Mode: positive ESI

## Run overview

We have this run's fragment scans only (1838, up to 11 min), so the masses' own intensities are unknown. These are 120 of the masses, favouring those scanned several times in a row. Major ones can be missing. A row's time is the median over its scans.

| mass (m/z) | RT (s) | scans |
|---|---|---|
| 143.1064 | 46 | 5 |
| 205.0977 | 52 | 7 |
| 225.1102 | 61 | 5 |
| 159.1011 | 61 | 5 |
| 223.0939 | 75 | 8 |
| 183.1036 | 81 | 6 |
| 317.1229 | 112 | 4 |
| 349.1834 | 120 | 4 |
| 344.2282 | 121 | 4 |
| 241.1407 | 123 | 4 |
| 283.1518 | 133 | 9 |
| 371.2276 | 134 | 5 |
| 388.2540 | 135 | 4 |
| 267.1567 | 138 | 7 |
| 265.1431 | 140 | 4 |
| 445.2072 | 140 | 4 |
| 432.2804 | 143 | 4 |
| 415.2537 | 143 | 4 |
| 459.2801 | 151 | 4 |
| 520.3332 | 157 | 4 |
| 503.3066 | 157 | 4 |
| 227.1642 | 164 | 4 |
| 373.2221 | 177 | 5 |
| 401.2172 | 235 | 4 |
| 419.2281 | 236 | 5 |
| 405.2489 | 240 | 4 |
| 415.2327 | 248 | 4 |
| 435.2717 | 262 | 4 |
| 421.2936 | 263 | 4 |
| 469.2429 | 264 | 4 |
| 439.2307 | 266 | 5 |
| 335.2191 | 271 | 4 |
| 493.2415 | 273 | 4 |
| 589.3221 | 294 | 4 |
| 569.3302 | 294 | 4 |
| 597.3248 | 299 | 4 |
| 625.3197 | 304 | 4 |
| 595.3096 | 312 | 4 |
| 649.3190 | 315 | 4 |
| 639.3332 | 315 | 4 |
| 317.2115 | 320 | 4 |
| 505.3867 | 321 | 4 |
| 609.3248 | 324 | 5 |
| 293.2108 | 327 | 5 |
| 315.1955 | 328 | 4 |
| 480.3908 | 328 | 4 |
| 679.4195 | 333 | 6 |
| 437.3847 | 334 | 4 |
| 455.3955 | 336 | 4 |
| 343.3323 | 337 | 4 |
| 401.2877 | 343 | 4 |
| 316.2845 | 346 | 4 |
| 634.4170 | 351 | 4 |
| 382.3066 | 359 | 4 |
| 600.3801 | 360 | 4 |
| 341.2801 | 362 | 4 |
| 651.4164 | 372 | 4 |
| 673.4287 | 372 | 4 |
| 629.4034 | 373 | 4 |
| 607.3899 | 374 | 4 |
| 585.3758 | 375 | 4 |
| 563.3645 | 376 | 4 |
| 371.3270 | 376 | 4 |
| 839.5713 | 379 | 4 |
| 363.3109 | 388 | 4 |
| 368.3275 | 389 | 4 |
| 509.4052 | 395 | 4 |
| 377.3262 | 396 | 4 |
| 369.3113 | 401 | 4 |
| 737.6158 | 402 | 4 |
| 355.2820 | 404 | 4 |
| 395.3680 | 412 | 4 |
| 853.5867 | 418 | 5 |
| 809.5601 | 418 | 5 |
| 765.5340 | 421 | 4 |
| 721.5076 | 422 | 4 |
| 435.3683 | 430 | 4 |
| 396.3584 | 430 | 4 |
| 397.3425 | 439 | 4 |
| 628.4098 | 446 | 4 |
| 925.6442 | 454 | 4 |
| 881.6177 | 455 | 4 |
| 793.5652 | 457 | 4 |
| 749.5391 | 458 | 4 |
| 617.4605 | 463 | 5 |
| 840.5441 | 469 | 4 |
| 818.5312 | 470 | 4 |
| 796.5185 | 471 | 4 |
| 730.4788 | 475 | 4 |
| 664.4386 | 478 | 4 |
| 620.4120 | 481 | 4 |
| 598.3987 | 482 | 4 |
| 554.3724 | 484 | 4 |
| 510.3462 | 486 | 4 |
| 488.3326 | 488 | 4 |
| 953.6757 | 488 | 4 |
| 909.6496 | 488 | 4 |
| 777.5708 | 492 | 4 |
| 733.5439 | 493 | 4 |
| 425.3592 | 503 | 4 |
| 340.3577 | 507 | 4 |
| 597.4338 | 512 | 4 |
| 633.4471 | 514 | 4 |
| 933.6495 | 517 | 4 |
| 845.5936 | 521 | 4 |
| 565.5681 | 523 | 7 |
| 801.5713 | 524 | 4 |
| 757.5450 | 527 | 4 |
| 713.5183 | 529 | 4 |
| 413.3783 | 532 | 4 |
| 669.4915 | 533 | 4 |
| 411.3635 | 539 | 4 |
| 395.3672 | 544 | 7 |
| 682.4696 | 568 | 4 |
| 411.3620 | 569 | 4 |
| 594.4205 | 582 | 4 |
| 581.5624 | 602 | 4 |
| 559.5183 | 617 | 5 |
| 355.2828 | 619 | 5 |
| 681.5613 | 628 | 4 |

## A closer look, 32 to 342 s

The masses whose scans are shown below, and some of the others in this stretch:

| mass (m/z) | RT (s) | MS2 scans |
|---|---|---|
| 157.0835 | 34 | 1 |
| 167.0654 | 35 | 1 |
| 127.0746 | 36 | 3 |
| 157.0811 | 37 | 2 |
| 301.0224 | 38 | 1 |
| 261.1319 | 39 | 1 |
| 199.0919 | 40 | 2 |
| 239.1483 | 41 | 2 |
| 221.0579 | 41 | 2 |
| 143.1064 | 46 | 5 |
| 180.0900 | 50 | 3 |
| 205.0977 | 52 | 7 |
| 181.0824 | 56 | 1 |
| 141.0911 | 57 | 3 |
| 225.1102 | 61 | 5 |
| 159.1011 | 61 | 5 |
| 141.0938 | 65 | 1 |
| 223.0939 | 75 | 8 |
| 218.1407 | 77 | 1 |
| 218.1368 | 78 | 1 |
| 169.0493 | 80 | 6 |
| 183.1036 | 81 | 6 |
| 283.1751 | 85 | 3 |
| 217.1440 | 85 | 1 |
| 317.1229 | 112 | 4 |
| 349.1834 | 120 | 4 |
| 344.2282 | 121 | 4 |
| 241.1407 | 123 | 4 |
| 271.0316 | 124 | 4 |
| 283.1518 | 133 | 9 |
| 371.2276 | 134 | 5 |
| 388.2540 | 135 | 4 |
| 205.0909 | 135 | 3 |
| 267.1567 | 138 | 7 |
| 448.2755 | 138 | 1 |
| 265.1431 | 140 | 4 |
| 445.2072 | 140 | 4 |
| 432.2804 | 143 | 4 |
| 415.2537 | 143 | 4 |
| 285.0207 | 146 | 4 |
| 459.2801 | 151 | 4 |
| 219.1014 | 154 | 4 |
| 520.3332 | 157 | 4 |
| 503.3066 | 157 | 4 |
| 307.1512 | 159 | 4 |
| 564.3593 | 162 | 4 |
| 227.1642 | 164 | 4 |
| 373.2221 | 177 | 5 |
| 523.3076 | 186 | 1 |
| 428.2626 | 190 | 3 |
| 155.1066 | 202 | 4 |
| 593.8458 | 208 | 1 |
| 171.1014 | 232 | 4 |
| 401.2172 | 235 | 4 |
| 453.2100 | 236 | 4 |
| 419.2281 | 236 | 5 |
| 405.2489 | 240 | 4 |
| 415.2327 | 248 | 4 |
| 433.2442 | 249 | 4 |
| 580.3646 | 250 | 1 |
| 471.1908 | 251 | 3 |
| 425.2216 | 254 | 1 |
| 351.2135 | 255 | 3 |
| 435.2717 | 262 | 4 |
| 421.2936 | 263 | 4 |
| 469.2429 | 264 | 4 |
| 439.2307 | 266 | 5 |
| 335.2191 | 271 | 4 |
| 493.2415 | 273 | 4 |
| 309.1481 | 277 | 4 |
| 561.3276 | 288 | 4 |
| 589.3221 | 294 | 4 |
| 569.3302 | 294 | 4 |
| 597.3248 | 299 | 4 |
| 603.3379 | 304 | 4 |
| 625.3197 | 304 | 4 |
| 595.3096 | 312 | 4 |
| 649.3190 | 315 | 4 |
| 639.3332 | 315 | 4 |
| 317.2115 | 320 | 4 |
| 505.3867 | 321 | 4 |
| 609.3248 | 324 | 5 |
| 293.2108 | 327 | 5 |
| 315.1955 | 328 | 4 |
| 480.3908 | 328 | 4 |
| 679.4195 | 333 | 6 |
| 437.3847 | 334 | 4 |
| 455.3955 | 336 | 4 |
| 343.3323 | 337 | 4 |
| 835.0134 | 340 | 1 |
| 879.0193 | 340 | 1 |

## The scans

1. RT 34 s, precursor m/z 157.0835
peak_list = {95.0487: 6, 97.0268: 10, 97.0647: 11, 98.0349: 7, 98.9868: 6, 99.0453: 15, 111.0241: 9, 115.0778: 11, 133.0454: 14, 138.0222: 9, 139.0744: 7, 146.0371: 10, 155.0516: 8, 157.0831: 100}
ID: Composition C6H14NaO3+; not identified further. Another ion of the same compound would help confirm this.

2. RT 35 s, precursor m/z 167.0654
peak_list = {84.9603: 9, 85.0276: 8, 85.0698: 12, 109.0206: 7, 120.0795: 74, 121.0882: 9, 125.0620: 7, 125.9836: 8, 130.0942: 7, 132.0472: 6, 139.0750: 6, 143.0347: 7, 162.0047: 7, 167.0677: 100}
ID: Low-mass fragments fit 85.0276 C4H5O2+.

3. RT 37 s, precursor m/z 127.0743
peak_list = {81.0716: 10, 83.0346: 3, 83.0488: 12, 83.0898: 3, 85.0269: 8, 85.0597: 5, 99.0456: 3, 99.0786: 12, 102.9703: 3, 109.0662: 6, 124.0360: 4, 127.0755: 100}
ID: Losses from the precursor: CO to 99.0786, C3H6 to 85.0269.

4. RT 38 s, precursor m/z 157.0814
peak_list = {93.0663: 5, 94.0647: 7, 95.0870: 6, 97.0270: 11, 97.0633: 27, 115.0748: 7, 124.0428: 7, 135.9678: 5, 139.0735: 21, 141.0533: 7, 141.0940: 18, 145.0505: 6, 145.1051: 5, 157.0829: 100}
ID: Losses from the precursor: CH2O2 + H2O to 93.0663.

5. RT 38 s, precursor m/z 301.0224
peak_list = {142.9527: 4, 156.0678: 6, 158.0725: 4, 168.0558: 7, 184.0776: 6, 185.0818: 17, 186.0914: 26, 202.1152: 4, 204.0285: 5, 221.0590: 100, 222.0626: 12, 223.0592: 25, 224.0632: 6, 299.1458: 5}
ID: Tentative formulas, best first: C12H14ClN2OS2+ 0.23.

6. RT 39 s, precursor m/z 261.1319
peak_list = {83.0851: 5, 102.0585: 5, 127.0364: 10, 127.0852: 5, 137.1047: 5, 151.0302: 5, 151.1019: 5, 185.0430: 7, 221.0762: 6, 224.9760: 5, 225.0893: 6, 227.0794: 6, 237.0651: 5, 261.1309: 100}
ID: Ion formula probably C10H22NaO6+. Another ion of the same compound would help confirm this.

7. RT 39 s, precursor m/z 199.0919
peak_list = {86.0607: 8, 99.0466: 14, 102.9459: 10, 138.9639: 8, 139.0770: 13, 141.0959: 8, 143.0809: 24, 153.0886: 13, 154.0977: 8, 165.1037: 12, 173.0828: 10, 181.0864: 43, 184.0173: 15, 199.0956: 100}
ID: Losses from the precursor: H2S to 165.1037.

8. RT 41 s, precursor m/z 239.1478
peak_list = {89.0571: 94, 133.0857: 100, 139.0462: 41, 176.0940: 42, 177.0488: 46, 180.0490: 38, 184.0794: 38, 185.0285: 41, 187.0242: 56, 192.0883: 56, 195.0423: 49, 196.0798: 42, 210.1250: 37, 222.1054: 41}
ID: Composition C10H23O6+; not identified further. A better scan would help confirm this. Some main peaks are unassigned, so the spectrum may be mixed.

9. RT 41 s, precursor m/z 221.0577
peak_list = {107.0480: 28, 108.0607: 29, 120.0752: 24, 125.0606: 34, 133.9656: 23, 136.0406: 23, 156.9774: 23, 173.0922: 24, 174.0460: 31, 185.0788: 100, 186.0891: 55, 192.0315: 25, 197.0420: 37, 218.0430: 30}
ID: Low-mass fragments fit 173.0922 C7H13N2O3+.

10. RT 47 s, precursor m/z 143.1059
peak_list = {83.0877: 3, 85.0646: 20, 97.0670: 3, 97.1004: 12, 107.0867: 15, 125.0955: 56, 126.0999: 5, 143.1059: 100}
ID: Likely formula C8H14O2 ([M+H]+, ion C8H15O2+). A better scan would help confirm this.
Peaks: 85.0646 C5H9O+; 97.1004 C7H13+; 125.0955 C8H13O+; 143.1059 precursor
Ranked candidates for C8H14O2 [M+H]+: 26% CCCC1CCCC(=O)O1; 8% gamma-Octanolactone, CCCCC1CCC(=O)O1; 6% 4-butyloxolan-2-one, CCCCC1COC(=O)C1; 60% not listed

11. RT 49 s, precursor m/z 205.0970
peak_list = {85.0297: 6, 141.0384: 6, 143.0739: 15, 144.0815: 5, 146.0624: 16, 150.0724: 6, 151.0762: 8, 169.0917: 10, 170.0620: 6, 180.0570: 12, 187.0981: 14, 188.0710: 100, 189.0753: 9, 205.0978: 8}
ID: Likely formula C11H12N2O2 ([M+H]+, ion C11H13N2O2+).
Peaks: 144.0815 C10H10N+; 188.0710 C11H10NO2+; 205.0978 precursor
Ranked candidates for C11H12N2O2 [M+H]+: 22% Tryptophan, NC(Cc1c[nH]c2ccccc12)C(=O)O; 7% 2-(1H-indol-3-ylmethylamino)acetic acid, O=C(O)CNCc1c[nH]c2ccccc12; 71% not listed

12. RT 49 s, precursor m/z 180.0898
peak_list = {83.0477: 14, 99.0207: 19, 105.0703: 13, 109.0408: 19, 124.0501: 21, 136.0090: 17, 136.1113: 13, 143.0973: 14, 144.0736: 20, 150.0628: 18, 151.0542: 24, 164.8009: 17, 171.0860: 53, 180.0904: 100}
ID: Low-mass fragments fit 105.0703 C8H9+.

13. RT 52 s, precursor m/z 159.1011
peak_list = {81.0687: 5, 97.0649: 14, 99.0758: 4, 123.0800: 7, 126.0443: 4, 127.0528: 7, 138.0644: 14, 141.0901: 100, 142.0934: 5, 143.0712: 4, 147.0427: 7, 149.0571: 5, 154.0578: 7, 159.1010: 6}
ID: Ion formula probably C8H15O3+.
Peaks: 97.0649 C6H9O+; 123.0800 C8H11O+; 141.0901 C8H13O2+; 159.1010 precursor

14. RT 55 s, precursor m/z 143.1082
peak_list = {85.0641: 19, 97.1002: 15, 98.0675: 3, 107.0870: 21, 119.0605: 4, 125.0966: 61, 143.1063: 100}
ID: Losses from the precursor: H2O to 125.0966, 2 H2O to 107.0870. Low-mass fragments fit 125.0966 C8H13O+.

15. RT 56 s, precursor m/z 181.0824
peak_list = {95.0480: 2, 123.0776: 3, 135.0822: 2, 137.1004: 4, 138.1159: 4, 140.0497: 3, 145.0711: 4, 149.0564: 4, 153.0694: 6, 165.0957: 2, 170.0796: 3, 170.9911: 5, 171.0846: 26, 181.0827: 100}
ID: Losses from the precursor: CH4O to 149.0564.

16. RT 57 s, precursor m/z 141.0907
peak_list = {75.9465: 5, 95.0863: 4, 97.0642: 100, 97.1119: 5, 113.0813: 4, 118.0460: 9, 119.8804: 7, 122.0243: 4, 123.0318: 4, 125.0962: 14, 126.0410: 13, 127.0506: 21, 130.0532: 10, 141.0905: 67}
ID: Composition C8H13O2+; not identified further. A better scan would help confirm this.
Peaks: 95.0863 C7H11+; 97.0642 C6H9O+; 141.0905 precursor

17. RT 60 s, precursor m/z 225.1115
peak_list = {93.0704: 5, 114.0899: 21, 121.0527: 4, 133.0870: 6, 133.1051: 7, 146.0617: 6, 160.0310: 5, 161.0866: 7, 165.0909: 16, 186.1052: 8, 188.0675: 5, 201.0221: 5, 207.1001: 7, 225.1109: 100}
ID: Ion formula probably C12H17O4+. A better scan would help confirm this.

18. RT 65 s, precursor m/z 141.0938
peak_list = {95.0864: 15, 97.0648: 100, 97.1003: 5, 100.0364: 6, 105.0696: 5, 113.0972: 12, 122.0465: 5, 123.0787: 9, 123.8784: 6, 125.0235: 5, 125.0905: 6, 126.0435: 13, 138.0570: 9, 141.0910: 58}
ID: Ion formula probably C8H13O2+.
Peaks: 97.0648 C6H9O+; 97.1003 C7H13+; 105.0696 C8H9+; 141.0910 precursor

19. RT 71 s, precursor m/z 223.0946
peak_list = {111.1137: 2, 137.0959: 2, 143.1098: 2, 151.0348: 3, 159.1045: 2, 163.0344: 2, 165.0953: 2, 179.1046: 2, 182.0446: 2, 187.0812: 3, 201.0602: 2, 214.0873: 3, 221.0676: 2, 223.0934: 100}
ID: Ion formula probably C10H16NaO4+. A better scan would help confirm this.

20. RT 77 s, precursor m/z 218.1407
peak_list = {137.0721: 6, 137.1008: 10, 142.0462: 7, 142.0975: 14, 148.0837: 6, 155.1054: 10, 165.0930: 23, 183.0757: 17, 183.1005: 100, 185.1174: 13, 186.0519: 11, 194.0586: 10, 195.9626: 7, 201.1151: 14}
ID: Losses from the precursor: NH3 to 201.1151.

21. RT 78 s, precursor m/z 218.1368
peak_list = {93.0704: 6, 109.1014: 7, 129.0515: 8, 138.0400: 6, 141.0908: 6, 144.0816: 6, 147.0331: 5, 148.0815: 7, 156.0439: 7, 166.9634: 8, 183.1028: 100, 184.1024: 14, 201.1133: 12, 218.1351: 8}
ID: Low-mass fragments fit 141.0908 C8H13O2+.

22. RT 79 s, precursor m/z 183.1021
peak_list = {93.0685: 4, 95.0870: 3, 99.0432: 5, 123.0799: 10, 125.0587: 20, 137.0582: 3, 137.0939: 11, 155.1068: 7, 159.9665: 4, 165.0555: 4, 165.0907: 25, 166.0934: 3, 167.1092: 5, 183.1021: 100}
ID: Composition C10H15O3+; not identified further. A better scan would help confirm this.
Peaks: 99.0432 C5H7O2+; 123.0799 C8H11O+; 125.0587 C7H9O2+; 155.1068 C9H15O2+; 165.0907 C10H13O2+; 183.1021 precursor

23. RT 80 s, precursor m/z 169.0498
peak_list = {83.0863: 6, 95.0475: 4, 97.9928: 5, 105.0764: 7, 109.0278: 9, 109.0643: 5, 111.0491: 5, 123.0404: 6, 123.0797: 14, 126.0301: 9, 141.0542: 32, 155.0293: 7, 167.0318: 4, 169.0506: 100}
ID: Likely formula C8H8O4 ([M+H]+, ion C8H9O4+).

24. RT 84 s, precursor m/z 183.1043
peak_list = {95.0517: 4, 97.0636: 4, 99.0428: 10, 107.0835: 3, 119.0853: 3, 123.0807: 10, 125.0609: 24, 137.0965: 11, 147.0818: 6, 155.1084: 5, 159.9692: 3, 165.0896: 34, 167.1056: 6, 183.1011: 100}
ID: Losses from the precursor: CO to 155.1084.

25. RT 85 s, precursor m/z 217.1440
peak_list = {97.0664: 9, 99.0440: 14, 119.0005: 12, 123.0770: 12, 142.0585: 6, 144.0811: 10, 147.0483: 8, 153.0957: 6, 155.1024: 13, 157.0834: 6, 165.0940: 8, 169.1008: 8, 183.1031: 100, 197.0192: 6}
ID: Low-mass fragments fit 144.0811 C10H10N+, 99.0440 C5H7O2+.

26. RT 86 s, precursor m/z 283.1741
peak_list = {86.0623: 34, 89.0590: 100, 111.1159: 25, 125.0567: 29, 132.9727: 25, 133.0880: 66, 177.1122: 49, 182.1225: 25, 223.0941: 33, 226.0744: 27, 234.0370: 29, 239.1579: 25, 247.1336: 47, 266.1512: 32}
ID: Composition C12H27O7+; not identified further. A better scan would help confirm this.

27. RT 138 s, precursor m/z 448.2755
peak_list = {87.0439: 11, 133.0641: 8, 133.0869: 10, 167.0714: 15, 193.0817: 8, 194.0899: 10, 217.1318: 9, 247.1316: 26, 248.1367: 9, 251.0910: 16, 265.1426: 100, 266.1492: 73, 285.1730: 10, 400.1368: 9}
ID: Low-mass fragments fit 87.0439 C4H7O2+.

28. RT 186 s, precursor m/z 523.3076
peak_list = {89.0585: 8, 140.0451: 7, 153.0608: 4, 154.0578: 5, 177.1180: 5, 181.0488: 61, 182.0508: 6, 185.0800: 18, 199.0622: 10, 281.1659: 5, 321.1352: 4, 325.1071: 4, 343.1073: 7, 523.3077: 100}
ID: Low-mass fragments fit 140.0451 C5H6N3O2+.

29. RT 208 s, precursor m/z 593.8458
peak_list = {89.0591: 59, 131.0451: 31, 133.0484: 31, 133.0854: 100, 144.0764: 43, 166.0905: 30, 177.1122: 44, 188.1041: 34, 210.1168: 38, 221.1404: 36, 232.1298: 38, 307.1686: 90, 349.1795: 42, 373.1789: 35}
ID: Low-mass fragments fit 144.0764 C5H10N3O2+, 89.0591 C4H9O2+. Often a marker: 89.0591 (polyethylene glycol unit); isomers are possible.

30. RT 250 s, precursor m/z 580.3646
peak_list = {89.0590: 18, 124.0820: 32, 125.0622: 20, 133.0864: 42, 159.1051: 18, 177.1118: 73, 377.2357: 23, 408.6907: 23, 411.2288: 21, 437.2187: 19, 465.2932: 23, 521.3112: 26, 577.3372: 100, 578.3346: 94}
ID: Low-mass fragments fit 133.0864 C6H13O3+, 89.0590 C4H9O2+. Often a marker: 133.0864 (polyethylene glycol unit), 89.0590 (polyethylene glycol unit); isomers are possible.

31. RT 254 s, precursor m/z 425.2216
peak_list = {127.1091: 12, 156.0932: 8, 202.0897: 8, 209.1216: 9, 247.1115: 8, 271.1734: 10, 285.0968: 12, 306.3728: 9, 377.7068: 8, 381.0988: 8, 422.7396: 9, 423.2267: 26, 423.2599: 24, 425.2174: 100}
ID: No annotation.

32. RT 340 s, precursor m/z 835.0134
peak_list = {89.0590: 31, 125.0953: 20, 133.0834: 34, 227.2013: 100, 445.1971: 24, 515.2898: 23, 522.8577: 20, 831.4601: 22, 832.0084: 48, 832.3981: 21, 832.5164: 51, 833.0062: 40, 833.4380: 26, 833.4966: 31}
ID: Low-mass fragments fit 89.0590 C4H9O2+. Often a marker: 89.0590 (polyethylene glycol unit); isomers are possible.

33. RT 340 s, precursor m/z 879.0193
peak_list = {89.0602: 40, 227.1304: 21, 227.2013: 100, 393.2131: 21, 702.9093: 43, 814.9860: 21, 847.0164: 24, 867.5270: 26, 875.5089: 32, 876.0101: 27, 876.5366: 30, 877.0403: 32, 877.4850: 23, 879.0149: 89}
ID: Low-mass fragments fit 89.0602 C4H9O2+. Often a marker: 89.0602 (polyethylene glycol unit); isomers are possible.

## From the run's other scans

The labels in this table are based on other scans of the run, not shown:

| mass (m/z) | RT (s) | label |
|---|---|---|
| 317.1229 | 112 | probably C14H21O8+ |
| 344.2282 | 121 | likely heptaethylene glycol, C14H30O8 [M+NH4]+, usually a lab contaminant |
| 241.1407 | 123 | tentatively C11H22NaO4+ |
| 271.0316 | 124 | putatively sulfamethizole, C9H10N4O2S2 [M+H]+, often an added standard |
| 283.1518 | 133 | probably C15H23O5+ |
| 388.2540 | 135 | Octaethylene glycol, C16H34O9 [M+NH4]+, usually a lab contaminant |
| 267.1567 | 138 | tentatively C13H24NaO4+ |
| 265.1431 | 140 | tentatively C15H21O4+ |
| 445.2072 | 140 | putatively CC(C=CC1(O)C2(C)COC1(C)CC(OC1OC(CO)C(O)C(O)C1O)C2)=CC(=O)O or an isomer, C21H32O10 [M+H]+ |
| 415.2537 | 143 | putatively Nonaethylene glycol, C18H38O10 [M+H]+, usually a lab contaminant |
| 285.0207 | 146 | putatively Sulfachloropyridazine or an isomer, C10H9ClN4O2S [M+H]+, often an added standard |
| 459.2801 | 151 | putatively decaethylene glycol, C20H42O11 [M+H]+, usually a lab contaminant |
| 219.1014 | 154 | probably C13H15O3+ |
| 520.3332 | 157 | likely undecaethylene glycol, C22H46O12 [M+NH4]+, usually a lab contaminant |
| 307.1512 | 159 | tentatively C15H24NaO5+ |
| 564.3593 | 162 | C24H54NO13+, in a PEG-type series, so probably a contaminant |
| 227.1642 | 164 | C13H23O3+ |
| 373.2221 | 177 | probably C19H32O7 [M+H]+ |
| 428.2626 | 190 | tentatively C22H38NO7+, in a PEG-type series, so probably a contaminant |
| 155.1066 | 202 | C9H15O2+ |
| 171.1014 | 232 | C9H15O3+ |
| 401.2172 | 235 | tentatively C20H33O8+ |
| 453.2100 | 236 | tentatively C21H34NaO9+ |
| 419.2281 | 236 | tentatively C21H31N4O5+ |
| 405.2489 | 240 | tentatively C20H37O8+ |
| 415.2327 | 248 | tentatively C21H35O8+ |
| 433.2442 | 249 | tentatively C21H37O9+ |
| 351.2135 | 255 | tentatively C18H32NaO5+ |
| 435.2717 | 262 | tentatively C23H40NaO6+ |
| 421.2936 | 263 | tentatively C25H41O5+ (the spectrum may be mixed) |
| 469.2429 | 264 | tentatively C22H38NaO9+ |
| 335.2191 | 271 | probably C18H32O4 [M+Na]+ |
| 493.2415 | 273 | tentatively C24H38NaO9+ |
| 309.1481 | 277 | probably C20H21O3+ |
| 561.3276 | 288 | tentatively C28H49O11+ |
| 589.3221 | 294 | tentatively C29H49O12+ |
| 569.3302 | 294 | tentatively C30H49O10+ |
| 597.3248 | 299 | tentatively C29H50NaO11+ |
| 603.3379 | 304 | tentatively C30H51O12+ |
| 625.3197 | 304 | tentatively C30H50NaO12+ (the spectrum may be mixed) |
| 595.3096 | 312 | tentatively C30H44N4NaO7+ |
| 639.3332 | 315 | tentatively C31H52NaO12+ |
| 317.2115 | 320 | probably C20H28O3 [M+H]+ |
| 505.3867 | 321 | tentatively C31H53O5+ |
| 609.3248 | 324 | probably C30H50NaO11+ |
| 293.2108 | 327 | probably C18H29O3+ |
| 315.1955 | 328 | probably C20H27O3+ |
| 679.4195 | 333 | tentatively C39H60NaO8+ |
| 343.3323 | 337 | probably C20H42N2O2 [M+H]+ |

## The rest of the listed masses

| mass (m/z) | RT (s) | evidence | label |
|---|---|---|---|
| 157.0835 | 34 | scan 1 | probably C6H14NaO3+ |
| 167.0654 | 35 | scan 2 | not assigned |
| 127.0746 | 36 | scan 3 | not assigned |
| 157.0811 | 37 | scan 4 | not assigned |
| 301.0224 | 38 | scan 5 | not assigned |
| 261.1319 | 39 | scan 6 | tentatively C10H22NaO6+ |
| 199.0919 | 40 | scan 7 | not assigned |
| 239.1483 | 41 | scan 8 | probably C10H23O6+ (the spectrum may be mixed) |
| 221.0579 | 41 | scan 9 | not assigned |
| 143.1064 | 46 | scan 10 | probably C8H14O2 [M+H]+ |
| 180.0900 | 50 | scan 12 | not assigned |
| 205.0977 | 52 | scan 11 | probably C11H12N2O2 [M+H]+ |
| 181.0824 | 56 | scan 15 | not assigned |
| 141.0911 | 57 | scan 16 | probably C8H13O2+ |
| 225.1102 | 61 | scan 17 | tentatively C12H17O4+ |
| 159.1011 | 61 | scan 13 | tentatively C8H15O3+ |
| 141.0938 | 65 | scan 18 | tentatively C8H13O2+ |
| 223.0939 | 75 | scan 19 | tentatively C10H16NaO4+ |
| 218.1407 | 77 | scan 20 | not assigned |
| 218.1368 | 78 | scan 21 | not assigned |
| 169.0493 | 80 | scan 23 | probably C8H8O4 [M+H]+ |
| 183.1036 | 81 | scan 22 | probably C10H15O3+ |
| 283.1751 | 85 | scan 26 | probably C12H27O7+ |
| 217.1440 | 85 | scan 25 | not assigned |
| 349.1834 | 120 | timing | probably [M+Na]+ of the molecule that gives 344.2282 (likely heptaethylene glycol), usually a lab contaminant |
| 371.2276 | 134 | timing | probably [M+H]+ of the molecule that gives 388.2540 (Octaethylene glycol), usually a lab contaminant |
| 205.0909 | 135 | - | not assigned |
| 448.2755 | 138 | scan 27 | not assigned |
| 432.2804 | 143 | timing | probably [M+NH4]+ of the molecule that gives 415.2537 (putatively Nonaethylene glycol), usually a lab contaminant |
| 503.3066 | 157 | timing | probably [M+H]+ of the molecule that gives 520.3332 (likely undecaethylene glycol), usually a lab contaminant |
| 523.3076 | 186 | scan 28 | not assigned |
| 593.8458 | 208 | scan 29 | not assigned |
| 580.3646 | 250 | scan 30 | not assigned |
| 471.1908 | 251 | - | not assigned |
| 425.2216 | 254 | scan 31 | not assigned |
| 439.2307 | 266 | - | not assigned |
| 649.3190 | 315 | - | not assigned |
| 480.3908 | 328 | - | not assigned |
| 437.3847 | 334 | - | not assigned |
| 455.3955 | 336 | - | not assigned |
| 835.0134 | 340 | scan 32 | not assigned |
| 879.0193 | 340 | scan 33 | not assigned |

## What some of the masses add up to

- At 121 s, 2 masses probably come from one molecule, likely heptaethylene glycol (C14H30O8), usually a lab contaminant: 344.2282 [M+NH4]+ and 349.1834 [M+Na]+.
- At 135 s, 2 masses probably come from one molecule, Octaethylene glycol (C16H34O9), usually a lab contaminant: 388.2540 [M+NH4]+ and 371.2276 [M+H]+.
- At 143 s, 2 masses probably come from one molecule, putatively Nonaethylene glycol (C18H38O10), usually a lab contaminant: 415.2537 [M+H]+ and 432.2804 [M+NH4]+.
- At 157 s, 2 masses probably come from one molecule, likely undecaethylene glycol (C22H46O12), usually a lab contaminant: 520.3332 [M+NH4]+ and 503.3066 [M+H]+.